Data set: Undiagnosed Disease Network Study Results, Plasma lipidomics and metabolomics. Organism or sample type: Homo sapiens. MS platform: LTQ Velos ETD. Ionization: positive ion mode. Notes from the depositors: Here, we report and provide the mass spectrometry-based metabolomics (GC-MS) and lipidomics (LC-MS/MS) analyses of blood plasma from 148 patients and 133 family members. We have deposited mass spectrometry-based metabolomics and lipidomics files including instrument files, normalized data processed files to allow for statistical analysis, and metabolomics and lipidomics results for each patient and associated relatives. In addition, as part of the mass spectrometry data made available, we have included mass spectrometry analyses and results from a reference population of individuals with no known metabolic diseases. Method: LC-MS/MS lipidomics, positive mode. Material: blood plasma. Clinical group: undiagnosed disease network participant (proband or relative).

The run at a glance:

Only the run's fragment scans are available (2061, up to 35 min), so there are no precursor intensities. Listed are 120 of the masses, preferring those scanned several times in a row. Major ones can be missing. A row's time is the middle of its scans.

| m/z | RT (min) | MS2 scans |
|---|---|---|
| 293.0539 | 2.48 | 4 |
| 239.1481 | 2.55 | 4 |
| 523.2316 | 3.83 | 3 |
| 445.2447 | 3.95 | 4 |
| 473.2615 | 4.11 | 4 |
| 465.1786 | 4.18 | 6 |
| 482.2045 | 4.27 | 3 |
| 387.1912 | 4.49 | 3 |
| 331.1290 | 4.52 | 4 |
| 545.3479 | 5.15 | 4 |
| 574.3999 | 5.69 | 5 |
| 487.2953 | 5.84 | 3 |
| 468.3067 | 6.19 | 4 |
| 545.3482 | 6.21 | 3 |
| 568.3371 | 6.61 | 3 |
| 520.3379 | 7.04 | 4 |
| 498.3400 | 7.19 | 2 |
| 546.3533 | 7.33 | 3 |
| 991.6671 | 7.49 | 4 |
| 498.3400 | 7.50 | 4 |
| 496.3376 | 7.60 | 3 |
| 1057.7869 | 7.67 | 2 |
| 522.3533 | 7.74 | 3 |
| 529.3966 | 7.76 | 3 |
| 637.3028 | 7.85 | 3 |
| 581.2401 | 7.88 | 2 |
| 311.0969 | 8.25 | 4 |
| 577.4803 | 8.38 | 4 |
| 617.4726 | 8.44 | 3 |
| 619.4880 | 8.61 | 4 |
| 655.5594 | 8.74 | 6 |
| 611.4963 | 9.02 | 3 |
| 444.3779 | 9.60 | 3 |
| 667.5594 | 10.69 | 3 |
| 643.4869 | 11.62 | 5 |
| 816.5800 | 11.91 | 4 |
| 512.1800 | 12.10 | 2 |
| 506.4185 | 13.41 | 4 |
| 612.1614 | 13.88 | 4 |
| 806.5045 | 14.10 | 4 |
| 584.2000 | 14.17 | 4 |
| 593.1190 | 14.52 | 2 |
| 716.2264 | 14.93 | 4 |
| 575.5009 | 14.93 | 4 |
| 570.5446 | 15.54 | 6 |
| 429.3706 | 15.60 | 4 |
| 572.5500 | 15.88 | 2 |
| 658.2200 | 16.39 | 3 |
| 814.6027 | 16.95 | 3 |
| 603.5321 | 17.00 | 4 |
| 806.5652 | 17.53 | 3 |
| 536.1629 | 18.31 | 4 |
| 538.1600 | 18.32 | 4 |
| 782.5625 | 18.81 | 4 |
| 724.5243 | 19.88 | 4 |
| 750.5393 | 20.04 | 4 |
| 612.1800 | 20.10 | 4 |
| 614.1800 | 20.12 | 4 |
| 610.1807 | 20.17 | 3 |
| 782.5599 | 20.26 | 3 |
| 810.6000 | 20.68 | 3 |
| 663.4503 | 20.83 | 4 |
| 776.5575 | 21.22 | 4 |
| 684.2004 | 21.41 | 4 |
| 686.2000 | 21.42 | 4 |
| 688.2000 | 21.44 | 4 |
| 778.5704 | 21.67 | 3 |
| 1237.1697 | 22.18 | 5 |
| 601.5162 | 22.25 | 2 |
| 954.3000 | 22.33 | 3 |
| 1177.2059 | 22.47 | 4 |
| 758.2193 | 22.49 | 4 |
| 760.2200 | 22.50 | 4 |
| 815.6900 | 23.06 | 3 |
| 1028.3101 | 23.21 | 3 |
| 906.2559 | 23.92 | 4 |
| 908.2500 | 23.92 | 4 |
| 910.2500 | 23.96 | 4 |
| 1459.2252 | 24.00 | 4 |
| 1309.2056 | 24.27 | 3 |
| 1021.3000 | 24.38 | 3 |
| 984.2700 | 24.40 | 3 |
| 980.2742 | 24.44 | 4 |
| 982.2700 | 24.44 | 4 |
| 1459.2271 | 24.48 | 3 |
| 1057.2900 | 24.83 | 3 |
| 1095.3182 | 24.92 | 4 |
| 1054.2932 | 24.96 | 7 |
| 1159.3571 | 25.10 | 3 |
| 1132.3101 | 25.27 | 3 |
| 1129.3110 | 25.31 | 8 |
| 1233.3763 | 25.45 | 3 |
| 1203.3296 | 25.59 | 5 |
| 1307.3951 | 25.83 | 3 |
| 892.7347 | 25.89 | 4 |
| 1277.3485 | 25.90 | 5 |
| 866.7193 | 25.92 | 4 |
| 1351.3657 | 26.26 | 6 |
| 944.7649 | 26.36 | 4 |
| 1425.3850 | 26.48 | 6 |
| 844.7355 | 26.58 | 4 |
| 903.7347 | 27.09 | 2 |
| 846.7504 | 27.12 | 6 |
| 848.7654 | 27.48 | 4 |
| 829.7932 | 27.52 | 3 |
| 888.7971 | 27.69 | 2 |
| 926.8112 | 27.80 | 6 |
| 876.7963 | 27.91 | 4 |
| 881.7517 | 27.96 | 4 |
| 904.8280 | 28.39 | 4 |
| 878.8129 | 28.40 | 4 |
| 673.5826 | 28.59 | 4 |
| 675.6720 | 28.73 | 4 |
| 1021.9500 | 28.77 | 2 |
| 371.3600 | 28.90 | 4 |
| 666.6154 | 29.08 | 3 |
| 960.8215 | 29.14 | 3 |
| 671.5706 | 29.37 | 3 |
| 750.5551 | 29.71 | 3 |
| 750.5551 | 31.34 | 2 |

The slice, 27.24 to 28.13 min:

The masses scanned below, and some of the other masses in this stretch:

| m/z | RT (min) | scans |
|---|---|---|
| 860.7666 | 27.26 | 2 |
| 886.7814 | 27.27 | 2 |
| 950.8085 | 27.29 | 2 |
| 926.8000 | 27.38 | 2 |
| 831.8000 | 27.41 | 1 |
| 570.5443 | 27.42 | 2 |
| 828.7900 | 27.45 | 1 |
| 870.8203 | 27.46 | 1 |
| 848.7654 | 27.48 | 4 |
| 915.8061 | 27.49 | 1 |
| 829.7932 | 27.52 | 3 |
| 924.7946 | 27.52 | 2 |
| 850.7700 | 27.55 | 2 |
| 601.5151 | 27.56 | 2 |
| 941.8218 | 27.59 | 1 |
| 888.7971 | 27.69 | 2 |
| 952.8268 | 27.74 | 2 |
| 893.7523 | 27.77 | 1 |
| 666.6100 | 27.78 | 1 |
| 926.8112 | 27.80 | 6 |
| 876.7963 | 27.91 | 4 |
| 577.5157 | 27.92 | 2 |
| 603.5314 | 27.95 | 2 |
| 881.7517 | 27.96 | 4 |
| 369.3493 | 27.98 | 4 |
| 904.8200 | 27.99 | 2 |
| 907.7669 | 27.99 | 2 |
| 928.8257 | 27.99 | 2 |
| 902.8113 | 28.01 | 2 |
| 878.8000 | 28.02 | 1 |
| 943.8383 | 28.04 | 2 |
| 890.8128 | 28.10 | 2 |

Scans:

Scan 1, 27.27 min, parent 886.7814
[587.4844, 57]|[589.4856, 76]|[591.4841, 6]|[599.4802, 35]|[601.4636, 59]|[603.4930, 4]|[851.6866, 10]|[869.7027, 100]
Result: The ion is C56H104NO6+. This scan alone may not settle the call. Some main peaks are unassigned, so the spectrum may be mixed.

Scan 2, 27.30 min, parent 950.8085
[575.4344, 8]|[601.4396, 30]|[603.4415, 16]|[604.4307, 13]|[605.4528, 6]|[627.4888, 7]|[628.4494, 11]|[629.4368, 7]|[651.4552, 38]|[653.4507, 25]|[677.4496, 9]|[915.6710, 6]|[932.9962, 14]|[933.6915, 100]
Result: Best ion formula, uncertain: C61H108NO6+. This scan alone may not settle the call. Some main peaks are unassigned, so the spectrum may be mixed.

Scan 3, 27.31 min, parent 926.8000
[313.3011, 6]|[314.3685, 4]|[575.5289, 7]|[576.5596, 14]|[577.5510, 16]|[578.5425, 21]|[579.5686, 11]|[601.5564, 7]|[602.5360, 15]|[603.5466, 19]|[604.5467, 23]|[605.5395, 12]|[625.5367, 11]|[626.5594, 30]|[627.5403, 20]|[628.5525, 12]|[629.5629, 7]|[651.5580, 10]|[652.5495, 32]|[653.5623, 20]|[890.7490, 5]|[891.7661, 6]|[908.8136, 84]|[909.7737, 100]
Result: Best ion formula, uncertain: C59H106NO6+. What was isolated is the M+2 isotope of that ion. (p = 0.82)

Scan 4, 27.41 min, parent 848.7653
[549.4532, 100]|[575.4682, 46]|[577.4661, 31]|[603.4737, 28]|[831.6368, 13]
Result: Best ion formula, uncertain: C53H102NO6+. This scan alone may not settle the call.

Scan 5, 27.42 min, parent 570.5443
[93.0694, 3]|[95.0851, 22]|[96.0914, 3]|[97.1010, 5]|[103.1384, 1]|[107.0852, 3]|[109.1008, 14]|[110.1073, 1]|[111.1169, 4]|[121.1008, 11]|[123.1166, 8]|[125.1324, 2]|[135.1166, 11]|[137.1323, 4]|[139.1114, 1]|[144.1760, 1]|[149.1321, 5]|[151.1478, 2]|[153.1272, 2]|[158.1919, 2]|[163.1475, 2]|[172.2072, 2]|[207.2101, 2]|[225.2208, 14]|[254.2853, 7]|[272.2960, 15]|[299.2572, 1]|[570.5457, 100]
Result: Best ion formula, uncertain: C35H72NO4+. This scan alone may not settle the call. (p = 0.50).
Fragment ions:
m/z 570.5457 precursor
m/z 299.2572 C18H35O3+
m/z 225.2208 C15H29O+
m/z 207.2101 C15H27+
m/z 163.1475 C12H19+
m/z 153.1272 C10H17O+
m/z 151.1478 C11H19+
m/z 149.1321 C11H17+
m/z 139.1114 C9H15O+
m/z 137.1323 C10H17+
m/z 135.1166 C10H15+
m/z 125.1324 C9H17+
m/z 123.1166 C9H15+
m/z 121.1008 C9H13+
m/z 111.1169 C8H15+
m/z 109.1008 C8H13+
m/z 107.0852 C8H11+
m/z 97.1010 C7H13+
m/z 95.0851 C7H11+
m/z 93.0694 C7H9+

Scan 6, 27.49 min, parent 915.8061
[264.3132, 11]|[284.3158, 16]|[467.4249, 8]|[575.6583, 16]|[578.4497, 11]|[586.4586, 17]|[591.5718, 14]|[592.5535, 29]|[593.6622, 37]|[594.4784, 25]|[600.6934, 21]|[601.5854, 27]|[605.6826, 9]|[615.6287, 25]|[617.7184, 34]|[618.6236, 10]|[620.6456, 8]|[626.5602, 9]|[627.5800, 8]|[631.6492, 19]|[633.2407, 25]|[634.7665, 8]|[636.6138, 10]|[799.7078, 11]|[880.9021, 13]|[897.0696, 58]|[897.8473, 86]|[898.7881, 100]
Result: The ion is C57H107N2O6+. Another ion of the same compound would help confirm this.

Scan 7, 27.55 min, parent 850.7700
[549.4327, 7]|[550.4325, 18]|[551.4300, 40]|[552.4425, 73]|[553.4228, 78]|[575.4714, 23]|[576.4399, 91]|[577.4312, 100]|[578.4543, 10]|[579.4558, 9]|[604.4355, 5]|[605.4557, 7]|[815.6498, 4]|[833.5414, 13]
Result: Best ion formula, uncertain: C53H102NO6+. What was isolated is the M+2 isotope of that ion.

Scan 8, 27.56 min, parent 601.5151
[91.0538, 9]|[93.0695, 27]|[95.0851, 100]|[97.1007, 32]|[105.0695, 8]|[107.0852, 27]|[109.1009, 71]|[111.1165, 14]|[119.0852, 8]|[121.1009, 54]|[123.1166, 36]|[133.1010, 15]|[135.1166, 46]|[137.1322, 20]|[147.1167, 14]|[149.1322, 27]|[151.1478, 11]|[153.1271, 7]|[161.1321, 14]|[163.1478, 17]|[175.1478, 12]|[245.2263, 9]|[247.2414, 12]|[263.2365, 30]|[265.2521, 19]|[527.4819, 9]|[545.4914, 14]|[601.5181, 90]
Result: C39H69O4+; most likely C39H70O5 as [M+H-H2O]+. No structure assigned. (p = 0.85).
Fragment ions:
m/z 601.5181 precursor
m/z 545.4914 C36H65O3+ loss of C3H4O
m/z 527.4819 C36H63O2+ loss of C3H6O2
m/z 265.2521 C18H33O+
m/z 263.2365 C18H31O+
m/z 247.2414 C18H31+
m/z 245.2263 C18H29+
m/z 175.1478 C13H19+
m/z 163.1478 C12H19+
m/z 161.1321 C12H17+
m/z 153.1271 C10H17O+
m/z 151.1478 C11H19+
m/z 149.1322 C11H17+
m/z 147.1167 C11H15+
m/z 137.1322 C10H17+
m/z 135.1166 C10H15+
m/z 133.1010 C10H13+
m/z 123.1166 C9H15+
m/z 121.1009 C9H13+
m/z 119.0852 C9H11+
m/z 111.1165 C8H15+
m/z 109.1009 C8H13+
m/z 107.0852 C8H11+
m/z 105.0695 C8H9+
m/z 97.1007 C7H13+
m/z 95.0851 C7H11+
m/z 93.0695 C7H9+
m/z 91.0538 C7H7+

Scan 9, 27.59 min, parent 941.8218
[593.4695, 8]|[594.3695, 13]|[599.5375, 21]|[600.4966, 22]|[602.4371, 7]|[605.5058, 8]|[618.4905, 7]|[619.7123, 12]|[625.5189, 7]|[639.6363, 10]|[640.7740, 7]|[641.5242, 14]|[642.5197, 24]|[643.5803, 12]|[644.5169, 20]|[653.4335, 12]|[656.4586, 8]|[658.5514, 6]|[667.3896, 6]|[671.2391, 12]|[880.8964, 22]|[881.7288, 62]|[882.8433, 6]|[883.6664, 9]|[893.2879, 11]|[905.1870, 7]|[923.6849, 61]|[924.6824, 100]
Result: Best ion formula, uncertain: C59H109N2O6+. Another ion of the same compound would help confirm this.

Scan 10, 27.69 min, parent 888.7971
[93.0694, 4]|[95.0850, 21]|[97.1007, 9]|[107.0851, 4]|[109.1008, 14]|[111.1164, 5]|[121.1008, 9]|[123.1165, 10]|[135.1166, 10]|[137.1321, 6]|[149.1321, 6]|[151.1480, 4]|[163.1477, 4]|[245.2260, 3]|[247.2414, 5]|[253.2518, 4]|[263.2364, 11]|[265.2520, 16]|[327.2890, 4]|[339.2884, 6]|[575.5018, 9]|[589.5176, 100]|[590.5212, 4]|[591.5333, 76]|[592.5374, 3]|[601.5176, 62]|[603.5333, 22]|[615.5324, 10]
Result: [M+NH4]+ of TG 53:3, C56H102O6 (rule-based lipid annotation). Only the total of carbons and double bonds is known.
Fragment ions:
m/z 615.5324 C40H71O4+
m/z 603.5333 C39H71O4+
m/z 601.5176 C39H69O4+
m/z 591.5333 C38H71O4+
m/z 589.5176 C38H69O4+
m/z 575.5018 C37H67O4+
m/z 339.2884 C21H39O3+
m/z 265.2520 C18H33O+
m/z 263.2364 C18H31O+
m/z 253.2518 C17H33O+
m/z 247.2414 C18H31+
m/z 149.1321 C11H17+
m/z 137.1321 C10H17+
m/z 135.1166 C10H15+
m/z 123.1165 C9H15+
m/z 121.1008 C9H13+
m/z 111.1164 C8H15+
m/z 109.1008 C8H13+
m/z 97.1007 C7H13+
m/z 95.0850 C7H11+

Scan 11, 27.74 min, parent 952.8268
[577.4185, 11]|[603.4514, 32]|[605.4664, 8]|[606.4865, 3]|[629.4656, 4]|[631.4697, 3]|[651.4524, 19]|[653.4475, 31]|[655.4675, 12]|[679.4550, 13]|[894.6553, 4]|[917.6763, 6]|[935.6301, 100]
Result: Best ion formula, uncertain: C61H110NO6+. Some main peaks are unassigned, so the spectrum may be mixed.

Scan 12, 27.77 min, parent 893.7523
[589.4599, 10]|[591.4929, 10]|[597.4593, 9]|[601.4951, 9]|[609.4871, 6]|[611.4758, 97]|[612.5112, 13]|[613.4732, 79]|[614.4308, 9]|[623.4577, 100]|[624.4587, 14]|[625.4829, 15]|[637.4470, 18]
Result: Elutes with scan 10, and the two masses fit one molecule, C56H102O6, as [M+NH4]+ there and [M+Na]+ here. The ion is then C56H102NaO6+.

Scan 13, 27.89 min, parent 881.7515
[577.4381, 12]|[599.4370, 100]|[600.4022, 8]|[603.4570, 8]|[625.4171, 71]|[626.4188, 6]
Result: The ion is C55H102NaO6+. This scan alone may not settle the call. Some main peaks are unassigned, so the spectrum may be mixed.

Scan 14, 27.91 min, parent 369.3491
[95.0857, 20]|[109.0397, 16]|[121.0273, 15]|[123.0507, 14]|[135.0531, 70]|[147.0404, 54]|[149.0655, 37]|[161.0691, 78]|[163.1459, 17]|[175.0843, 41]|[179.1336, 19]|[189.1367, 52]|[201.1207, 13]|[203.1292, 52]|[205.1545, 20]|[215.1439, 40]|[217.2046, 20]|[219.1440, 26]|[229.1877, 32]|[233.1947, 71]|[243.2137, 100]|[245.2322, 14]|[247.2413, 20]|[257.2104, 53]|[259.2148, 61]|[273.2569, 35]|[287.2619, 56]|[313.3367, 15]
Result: Best ion formula, uncertain: C27H45+. This scan alone may not settle the call. Some main peaks are unassigned, so the spectrum may be mixed.

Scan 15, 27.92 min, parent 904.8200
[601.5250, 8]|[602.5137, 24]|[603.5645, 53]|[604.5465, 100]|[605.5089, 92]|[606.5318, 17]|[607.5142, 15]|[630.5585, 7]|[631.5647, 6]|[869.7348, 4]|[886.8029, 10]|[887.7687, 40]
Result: The ion is C57H108NO6+. What was isolated is the M+2 isotope of that ion.

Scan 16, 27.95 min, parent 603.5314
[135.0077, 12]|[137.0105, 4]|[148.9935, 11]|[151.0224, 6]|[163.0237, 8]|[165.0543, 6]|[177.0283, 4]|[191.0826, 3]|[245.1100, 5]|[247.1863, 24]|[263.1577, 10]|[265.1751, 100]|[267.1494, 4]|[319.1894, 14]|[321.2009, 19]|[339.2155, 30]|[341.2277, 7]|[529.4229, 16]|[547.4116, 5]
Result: Best ion formula, uncertain: C39H71O4+. This scan alone may not settle the call. Some main peaks are unassigned, so the spectrum may be mixed.

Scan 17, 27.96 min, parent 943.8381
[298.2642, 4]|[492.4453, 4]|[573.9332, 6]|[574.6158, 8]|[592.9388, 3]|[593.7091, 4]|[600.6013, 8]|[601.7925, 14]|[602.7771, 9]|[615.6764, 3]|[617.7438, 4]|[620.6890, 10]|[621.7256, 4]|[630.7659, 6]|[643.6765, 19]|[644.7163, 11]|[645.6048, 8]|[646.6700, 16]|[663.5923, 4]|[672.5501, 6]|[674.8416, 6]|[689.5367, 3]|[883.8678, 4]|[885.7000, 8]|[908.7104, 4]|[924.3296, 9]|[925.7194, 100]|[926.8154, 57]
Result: Best ion formula, uncertain: C59H111N2O6+. Another ion of the same compound would help confirm this.

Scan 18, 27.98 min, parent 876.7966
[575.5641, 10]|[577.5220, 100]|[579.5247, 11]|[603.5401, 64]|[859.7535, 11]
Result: The ion is C55H106NO6+. This scan alone may not settle the call.

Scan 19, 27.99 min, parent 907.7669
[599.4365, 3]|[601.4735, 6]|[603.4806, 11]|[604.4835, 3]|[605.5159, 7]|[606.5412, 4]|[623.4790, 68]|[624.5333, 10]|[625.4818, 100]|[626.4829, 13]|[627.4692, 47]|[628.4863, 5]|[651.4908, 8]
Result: The ion is C57H104NaO6+. This scan alone may not settle the call.

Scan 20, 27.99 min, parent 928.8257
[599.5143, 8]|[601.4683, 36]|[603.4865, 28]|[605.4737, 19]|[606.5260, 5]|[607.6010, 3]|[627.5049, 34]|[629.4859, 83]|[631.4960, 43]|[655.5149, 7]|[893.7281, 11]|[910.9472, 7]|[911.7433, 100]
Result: The ion is C59H110NO6+. This scan alone may not settle the call. Some main peaks are unassigned, so the spectrum may be mixed.

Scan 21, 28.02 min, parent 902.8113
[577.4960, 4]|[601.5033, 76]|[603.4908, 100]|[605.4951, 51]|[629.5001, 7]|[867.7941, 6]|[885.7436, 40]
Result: The ion is C57H108NO6+.

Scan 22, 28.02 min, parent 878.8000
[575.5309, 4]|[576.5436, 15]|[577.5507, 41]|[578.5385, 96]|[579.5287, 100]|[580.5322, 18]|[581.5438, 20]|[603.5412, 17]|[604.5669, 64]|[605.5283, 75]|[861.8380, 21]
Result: Best ion formula, uncertain: C55H106NO6+. What was isolated is the M+2 isotope of that ion.

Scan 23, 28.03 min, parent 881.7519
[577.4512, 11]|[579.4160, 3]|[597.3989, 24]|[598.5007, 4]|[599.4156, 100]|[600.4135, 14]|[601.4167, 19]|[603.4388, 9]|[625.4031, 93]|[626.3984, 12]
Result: The ion is C55H102NaO6+. This scan alone may not settle the call.

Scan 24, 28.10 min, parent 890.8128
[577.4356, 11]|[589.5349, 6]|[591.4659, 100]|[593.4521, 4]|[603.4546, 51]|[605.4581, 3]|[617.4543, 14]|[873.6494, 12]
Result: The ion is C56H108NO6+. This scan alone may not settle the call. Some main peaks are unassigned, so the spectrum may be mixed.

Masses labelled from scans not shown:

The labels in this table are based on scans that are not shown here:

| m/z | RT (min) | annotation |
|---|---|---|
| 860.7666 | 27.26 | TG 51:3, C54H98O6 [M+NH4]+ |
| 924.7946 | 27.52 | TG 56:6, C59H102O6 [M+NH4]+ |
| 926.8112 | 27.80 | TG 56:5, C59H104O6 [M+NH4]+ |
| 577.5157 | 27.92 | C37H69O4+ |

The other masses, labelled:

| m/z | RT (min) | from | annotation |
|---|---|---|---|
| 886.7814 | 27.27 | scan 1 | probably C56H104NO6+ (the spectrum may be mixed) |
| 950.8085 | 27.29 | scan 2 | tentatively C61H108NO6+ (the spectrum may be mixed) |
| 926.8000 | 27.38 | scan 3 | perhaps an isotope peak of C59H106NO6+ |
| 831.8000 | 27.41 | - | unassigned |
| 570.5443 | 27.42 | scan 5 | tentatively C35H72NO4+ |
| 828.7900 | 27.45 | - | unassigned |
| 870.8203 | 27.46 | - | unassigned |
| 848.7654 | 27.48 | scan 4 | tentatively C53H102NO6+ |
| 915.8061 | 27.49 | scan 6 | probably C57H107N2O6+ |
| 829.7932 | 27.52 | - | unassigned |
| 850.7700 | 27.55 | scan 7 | perhaps an isotope peak of C53H102NO6+ |
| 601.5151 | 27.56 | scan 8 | probably C39H70O5 [M+H-H2O]+ |
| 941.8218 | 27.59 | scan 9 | tentatively C59H109N2O6+ |
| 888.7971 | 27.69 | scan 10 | TG 53:3, C56H102O6 [M+NH4]+ |
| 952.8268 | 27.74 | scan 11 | tentatively C61H110NO6+ (the spectrum may be mixed) |
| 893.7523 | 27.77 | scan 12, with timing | probably [M+Na]+ of the molecule that gives 888.7971 (TG 53:3) |
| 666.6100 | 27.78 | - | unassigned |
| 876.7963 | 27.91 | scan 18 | probably C55H106NO6+ |
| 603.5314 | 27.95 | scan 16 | tentatively C39H71O4+ (the spectrum may be mixed) |
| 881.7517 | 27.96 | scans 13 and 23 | probably C55H102NaO6+ (the spectrum may be mixed) |
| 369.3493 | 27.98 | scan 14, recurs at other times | tentatively C27H45+ (the spectrum may be mixed) (perhaps background, or a peak's tail) |
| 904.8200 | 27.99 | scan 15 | perhaps an isotope peak of C57H108NO6+ |
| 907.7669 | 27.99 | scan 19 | probably C57H104NaO6+ |
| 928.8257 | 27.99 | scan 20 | probably C59H110NO6+ (the spectrum may be mixed) |
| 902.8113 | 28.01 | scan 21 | probably C57H108NO6+ |
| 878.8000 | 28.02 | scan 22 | perhaps an isotope peak of C55H106NO6+ |
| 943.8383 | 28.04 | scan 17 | tentatively C59H111N2O6+ |
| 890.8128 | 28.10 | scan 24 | probably C56H108NO6+ (the spectrum may be mixed) |

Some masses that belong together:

- At 27.69 min, 2 masses probably come from one molecule, TG 53:3 (C56H102O6): 888.7971 [M+NH4]+ and 893.7523 [M+Na]+.